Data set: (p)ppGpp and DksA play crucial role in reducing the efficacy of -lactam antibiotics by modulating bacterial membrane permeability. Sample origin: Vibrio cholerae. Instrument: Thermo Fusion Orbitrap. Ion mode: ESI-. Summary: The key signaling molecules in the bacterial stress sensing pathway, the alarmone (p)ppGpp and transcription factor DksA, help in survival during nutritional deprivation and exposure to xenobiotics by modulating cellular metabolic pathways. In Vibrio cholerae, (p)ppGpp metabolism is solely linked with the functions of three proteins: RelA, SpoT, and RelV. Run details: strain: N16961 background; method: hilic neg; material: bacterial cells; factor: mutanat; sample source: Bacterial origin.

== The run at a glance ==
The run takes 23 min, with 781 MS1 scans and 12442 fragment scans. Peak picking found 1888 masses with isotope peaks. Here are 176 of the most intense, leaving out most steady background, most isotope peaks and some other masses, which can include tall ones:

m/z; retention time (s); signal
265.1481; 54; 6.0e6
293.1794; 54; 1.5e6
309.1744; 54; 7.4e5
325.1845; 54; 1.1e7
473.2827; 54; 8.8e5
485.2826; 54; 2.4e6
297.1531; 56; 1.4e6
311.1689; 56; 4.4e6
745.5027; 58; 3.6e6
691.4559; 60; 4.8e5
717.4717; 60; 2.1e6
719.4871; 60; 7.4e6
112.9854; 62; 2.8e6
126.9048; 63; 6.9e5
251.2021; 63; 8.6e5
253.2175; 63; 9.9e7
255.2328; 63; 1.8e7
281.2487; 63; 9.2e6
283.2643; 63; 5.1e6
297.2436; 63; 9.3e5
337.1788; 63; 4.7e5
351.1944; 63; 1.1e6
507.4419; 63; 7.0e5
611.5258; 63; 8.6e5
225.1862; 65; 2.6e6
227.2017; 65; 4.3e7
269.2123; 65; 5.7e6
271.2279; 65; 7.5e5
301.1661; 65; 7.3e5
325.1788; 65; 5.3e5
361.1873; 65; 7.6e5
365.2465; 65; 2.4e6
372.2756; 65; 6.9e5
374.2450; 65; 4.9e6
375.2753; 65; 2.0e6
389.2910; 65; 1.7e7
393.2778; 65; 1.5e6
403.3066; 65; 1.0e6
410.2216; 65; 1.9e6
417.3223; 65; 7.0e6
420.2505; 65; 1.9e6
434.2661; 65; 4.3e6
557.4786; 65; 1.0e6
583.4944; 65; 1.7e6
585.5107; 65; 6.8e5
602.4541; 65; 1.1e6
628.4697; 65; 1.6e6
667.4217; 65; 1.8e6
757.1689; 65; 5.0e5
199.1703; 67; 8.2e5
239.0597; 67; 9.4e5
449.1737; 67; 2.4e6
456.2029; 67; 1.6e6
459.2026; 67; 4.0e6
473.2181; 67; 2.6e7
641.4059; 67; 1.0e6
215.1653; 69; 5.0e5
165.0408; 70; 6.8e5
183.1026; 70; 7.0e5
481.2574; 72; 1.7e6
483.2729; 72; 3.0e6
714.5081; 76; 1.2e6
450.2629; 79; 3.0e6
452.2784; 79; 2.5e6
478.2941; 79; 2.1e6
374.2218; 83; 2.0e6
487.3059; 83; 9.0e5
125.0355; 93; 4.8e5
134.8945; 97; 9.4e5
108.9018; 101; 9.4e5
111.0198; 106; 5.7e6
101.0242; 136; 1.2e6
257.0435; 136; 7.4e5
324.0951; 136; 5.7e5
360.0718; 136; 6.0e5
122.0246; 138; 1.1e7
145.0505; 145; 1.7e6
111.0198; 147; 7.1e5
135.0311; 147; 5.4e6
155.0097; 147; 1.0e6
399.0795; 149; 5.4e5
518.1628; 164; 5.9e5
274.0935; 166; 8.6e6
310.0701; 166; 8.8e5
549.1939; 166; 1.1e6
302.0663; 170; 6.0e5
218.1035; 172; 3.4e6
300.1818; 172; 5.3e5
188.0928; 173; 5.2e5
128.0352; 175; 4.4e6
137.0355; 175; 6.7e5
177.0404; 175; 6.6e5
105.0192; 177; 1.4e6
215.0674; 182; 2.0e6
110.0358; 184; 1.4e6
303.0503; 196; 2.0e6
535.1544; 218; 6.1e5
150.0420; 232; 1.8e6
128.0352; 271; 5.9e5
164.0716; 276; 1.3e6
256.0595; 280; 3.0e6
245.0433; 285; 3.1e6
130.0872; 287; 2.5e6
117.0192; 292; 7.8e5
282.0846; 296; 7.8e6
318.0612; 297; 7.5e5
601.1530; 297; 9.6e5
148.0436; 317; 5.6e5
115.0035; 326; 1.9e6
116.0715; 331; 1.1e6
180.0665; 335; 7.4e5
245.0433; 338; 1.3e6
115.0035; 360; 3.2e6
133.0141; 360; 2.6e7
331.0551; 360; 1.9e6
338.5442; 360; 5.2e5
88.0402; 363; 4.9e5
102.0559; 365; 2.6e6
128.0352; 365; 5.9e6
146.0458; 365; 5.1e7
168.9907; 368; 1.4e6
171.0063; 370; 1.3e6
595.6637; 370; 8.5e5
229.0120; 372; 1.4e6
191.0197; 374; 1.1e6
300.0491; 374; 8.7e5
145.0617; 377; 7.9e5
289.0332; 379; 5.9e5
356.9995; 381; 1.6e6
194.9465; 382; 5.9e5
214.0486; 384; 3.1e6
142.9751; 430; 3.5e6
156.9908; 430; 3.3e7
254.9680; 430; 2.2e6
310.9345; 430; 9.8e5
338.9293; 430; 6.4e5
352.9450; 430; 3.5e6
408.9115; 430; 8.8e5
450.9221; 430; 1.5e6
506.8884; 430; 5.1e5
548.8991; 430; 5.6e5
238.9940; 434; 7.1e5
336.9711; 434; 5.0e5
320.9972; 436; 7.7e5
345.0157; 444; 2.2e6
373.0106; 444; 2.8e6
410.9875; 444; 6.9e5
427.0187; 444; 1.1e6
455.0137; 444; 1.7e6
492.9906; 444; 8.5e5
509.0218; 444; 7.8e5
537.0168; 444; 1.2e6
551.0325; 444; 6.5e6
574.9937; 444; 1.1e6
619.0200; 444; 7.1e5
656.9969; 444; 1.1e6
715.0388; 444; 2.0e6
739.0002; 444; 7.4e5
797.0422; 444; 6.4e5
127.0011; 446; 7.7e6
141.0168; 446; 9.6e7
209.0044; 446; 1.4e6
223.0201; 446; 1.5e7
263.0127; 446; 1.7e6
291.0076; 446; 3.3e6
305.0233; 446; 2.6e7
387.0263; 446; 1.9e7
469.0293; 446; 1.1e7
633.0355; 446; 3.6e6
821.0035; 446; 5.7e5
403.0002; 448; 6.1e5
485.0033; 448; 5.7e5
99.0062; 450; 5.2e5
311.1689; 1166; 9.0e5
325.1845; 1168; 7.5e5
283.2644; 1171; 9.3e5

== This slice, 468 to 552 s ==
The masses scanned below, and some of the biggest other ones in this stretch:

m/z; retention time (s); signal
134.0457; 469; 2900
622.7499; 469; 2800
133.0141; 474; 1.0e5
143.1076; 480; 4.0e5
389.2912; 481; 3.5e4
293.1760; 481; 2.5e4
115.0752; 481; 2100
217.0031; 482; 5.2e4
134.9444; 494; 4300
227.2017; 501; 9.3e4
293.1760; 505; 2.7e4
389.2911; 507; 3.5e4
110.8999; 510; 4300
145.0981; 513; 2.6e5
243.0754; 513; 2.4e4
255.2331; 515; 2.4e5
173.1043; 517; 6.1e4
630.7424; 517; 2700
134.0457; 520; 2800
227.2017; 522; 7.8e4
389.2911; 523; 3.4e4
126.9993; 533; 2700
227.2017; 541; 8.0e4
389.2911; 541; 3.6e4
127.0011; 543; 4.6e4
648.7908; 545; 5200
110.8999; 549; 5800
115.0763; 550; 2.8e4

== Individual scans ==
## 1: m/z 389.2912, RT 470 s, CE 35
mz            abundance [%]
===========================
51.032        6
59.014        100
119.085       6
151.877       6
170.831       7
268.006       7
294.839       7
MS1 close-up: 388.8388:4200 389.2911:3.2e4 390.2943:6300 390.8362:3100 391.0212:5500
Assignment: Best ion formula, uncertain: C21H41O6-. Estimated probability 0.68.
Peaks:
  59.014 C2H3O2-

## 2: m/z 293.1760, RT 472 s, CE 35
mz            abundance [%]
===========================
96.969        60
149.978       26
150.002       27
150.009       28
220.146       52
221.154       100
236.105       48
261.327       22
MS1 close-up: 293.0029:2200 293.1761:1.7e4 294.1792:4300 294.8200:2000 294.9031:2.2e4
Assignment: Ion formula C17H25O4-; adduct and structure open. A better scan would help confirm this. Estimated probability 0.98.
Peaks:
  236.105 C13H16O4-•
  221.154 C14H21O2-
  220.146 C14H20O2-•

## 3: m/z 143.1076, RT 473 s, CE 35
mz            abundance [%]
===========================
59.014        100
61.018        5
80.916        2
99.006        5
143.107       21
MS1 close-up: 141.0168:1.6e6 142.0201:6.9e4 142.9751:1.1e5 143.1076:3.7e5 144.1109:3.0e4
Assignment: Ion C8H15O2-, likely [M-H]- of C8H16O2; structure open. Estimated probability 0.85.
Peaks:
  143.107 C8H15O2- precursor
  59.014 C2H3O2-
Ranked candidates for C8H16O2 [M-H]-:
  octanoate, CCCCCCCC(=O)O (27%)
  Hexyl acetate, CCCCCCOC(C)=O (6%)
  not listed (67%)

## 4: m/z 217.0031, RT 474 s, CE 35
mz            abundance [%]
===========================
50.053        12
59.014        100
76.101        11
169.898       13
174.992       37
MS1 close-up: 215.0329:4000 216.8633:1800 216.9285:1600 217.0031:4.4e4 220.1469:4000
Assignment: Losses from the precursor: C2H2O to 174.992. No formula scored well. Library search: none.

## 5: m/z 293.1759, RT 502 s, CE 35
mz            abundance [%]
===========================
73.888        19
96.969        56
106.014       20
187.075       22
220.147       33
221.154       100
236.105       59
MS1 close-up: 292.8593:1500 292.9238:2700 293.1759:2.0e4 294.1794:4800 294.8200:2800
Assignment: Ion formula C17H25O4-; adduct and structure open. Estimated probability 1.00.
Peaks:
  236.105 C13H16O4-•
  221.154 C14H21O2-
  220.147 C14H20O2-•

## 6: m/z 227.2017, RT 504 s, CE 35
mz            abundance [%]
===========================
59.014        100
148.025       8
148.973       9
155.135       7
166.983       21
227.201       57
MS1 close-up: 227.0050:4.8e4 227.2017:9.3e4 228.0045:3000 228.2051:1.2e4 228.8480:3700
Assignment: Ion C14H27O2-, likely [M-H]- of C14H28O2; structure open. Estimated probability 0.94. Likely class: Fatty Acyls.
Peaks:
  227.201 C14H27O2- precursor
  59.014 C2H3O2-
Ranked candidates for C14H28O2 [M-H]-:
  Dodecyl acetate, CCCCCCCCCCCCOC(C)=O (11%)
  Myristic acid, CCCCCCCCCCCCCC(=O)O (10%)
  not listed (79%)

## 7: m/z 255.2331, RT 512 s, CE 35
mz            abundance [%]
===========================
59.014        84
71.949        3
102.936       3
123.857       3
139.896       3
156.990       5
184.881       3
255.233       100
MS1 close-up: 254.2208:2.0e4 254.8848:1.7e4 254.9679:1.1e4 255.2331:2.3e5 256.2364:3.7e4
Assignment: Ion formula C16H31O2-; adduct and structure open. Estimated probability 1.00.
Peaks:
  255.233 C16H31O2- precursor
  59.014 C2H3O2-
Ranked candidates for C16H32O2 [M-H]-:
  Tetradecyl acetate, CCCCCCCCCCCCCCOC(C)=O (13%)
  not listed (87%)

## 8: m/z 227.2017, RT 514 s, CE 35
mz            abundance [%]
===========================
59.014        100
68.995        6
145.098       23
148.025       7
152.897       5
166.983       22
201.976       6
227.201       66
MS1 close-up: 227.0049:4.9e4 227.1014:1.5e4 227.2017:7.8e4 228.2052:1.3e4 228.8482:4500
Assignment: Ion C14H27O2-, likely [M-H]- of C14H28O2; structure open. Estimated probability 0.95. Likely class: Fatty Acyls.
Peaks:
  227.201 C14H27O2- precursor
  59.014 C2H3O2-
Ranked candidates for C14H28O2 [M-H]-:
  Myristic acid, CCCCCCCCCCCCCC(=O)O (29%)
  Dodecyl acetate, CCCCCCCCCCCCOC(C)=O (12%)
  not listed (59%)

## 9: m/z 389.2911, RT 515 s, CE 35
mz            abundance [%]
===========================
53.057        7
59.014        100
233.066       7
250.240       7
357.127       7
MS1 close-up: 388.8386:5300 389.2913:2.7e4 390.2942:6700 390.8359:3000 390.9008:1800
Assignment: Ion formula C21H41O6-; adduct and structure open. Estimated probability 0.92.
Peaks:
  59.014 C2H3O2-

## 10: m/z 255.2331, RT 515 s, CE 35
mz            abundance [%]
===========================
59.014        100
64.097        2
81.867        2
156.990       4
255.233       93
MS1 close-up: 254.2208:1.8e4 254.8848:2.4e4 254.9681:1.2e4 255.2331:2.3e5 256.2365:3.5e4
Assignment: Ion C16H31O2-, likely [M-H]- of C16H32O2; structure open. Estimated probability 0.94. Likely class: Fatty Acyls.
Peaks:
  255.233 C16H31O2- precursor
  59.014 C2H3O2-

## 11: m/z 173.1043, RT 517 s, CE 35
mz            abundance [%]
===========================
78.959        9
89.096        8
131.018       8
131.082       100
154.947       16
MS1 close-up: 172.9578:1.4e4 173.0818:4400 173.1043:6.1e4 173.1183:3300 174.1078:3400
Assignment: Ion C6H13N4O2-, likely [M-H]- of C6H14N4O2; structure open. Estimated probability 0.96.
Peaks:
  131.082 C5H11N2O2-
Ranked candidates for C6H14N4O2 [M-H]-:
  Arginine, NC(N)=NCCCC(N)C(=O)O (13%)
  not listed (87%)

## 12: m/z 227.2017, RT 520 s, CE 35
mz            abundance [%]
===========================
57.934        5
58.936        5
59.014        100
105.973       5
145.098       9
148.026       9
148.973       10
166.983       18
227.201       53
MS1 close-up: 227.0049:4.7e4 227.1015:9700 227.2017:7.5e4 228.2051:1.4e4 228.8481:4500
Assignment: Ion C14H27O2-, likely [M-H]- of C14H28O2; structure open. Estimated probability 0.92. Likely class: Fatty Acyls.
Peaks:
  227.201 C14H27O2- precursor
  59.014 C2H3O2-
Ranked candidates for C14H28O2 [M-H]-:
  Dodecyl acetate, CCCCCCCCCCCCOC(C)=O (11%)
  Myristic acid, CCCCCCCCCCCCCC(=O)O (10%)
  not listed (79%)

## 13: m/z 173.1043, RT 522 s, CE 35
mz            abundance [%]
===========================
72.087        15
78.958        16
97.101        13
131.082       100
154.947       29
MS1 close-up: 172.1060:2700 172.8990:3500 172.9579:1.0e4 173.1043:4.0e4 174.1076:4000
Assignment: Ion C6H13N4O2-, likely [M-H]- of C6H14N4O2; structure open. Estimated probability 0.95.
Peaks:
  131.082 C5H11N2O2-
Ranked candidates for C6H14N4O2 [M-H]-:
  Arginine, NC(N)=NCCCC(N)C(=O)O (13%)
  not listed (87%)

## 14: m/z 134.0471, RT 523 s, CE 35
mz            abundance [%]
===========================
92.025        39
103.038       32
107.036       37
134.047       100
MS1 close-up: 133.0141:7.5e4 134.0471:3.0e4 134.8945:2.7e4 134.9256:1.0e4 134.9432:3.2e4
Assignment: Ion formula C5H4N5-; adduct and structure open. Estimated probability 1.00.
Peaks:
  134.047 C5H4N5- precursor
  107.036 C4H3N4-
  92.025 C4H2N3-

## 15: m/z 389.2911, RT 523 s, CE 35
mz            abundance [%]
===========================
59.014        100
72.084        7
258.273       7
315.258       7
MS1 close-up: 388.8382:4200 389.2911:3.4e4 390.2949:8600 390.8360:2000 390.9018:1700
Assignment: Ion formula C21H41O6-; adduct and structure open. Estimated probability 0.92.
Peaks:
  59.014 C2H3O2-

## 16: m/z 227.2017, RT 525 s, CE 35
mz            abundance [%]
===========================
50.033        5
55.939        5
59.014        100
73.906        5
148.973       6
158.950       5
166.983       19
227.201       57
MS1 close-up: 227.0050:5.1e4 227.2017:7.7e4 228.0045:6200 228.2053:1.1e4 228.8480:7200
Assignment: Ion C14H27O2-, likely [M-H]- of C14H28O2; structure open. Estimated probability 0.93. Likely class: Fatty Acyls.
Peaks:
  227.201 C14H27O2- precursor
  59.014 C2H3O2-
Ranked candidates for C14H28O2 [M-H]-:
  Dodecyl acetate, CCCCCCCCCCCCOC(C)=O (11%)
  Myristic acid, CCCCCCCCCCCCCC(=O)O (10%)
  not listed (79%)

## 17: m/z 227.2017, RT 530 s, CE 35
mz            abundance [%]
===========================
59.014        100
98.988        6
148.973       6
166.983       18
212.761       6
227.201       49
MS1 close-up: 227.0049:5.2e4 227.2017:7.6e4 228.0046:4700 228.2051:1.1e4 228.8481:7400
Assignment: Ion C14H27O2-, likely [M-H]- of C14H28O2; structure open. Estimated probability 0.94.
Peaks:
  227.201 C14H27O2- precursor
  59.014 C2H3O2-
Ranked candidates for C14H28O2 [M-H]-:
  Dodecyl acetate, CCCCCCCCCCCCOC(C)=O (11%)
  Myristic acid, CCCCCCCCCCCCCC(=O)O (10%)
  not listed (79%)

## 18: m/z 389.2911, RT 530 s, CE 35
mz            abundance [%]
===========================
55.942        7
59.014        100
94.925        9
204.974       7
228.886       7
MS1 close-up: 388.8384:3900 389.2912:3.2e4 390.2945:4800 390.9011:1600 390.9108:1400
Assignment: Ion formula C21H41O6-; adduct and structure open. Estimated probability 0.91.
Peaks:
  59.014 C2H3O2-

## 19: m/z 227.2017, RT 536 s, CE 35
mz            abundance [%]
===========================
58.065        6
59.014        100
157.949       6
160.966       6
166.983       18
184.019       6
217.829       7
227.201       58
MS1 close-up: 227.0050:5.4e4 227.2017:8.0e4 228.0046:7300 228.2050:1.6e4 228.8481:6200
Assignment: Ion C14H27O2-, likely [M-H]- of C14H28O2; structure open. Estimated probability 0.95.
Peaks:
  227.201 C14H27O2- precursor
  59.014 C2H3O2-
Ranked candidates for C14H28O2 [M-H]-:
  Dodecyl acetate, CCCCCCCCCCCCOC(C)=O (25%)
  not listed (75%)

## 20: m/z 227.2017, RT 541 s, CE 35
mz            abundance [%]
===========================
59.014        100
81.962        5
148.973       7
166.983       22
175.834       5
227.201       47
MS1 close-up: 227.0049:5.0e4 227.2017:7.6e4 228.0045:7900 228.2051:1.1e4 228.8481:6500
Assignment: Ion C14H27O2-, likely [M-H]- of C14H28O2; structure open. Estimated probability 0.94. Likely class: Fatty Acyls.
Peaks:
  227.201 C14H27O2- precursor
  59.014 C2H3O2-
Ranked candidates for C14H28O2 [M-H]-:
  Dodecyl acetate, CCCCCCCCCCCCOC(C)=O (11%)
  Myristic acid, CCCCCCCCCCCCCC(=O)O (10%)
  not listed (79%)

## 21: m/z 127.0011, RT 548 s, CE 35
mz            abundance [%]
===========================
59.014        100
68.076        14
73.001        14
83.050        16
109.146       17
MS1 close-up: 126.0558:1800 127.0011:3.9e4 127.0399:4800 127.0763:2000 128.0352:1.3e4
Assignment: Ion formula C3H4NaO4-; adduct and structure open. This ion alone may not settle the call. Estimated probability 0.90.
Peaks:
  59.014 C2H3O2-

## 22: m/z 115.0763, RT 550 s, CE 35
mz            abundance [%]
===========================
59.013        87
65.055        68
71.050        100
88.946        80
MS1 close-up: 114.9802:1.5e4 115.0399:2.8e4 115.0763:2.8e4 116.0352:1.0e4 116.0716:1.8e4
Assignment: Ion formula C6H11O2-; adduct and structure open. Estimated probability 0.93.
Peaks:
  71.050 C4H7O-
  59.013 C2H3O2-

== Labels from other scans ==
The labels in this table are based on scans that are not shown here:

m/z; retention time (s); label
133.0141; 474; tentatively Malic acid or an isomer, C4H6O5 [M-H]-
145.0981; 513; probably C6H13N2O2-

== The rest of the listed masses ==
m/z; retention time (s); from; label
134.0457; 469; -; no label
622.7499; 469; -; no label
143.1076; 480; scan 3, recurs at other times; probably C8H16O2 [M-H]- (perhaps background, or a peak's tail)
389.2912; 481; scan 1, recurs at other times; tentatively C21H41O6- (perhaps background, or a peak's tail)
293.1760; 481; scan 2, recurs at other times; probably C17H25O4- (perhaps background, or a peak's tail)
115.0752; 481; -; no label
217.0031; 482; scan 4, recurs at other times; no label (perhaps background, or a peak's tail)
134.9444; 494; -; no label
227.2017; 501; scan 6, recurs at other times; probably C14H28O2 [M-H]- (perhaps background, or a peak's tail)
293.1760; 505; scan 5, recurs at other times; C17H25O4- (perhaps background, or a peak's tail)
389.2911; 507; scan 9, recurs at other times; C21H41O6- (perhaps background, or a peak's tail)
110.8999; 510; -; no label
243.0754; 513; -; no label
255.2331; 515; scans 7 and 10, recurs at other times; probably C16H32O2 [M-H]- (perhaps background, or a peak's tail)
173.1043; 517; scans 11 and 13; probably C6H14N4O2 [M-H]-
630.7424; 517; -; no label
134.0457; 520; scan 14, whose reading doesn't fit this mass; no label
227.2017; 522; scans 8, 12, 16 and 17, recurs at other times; probably C14H28O2 [M-H]- (perhaps background, or a peak's tail)
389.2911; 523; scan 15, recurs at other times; C21H41O6- (perhaps background, or a peak's tail)
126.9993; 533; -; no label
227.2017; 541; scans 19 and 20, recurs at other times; probably C14H28O2 [M-H]- (perhaps background, or a peak's tail)
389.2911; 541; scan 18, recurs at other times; C21H41O6- (perhaps background, or a peak's tail)
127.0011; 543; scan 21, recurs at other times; probably C3H4NaO4- (perhaps background, or a peak's tail)
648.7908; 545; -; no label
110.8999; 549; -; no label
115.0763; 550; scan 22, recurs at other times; C6H11O2- (perhaps background, or a peak's tail)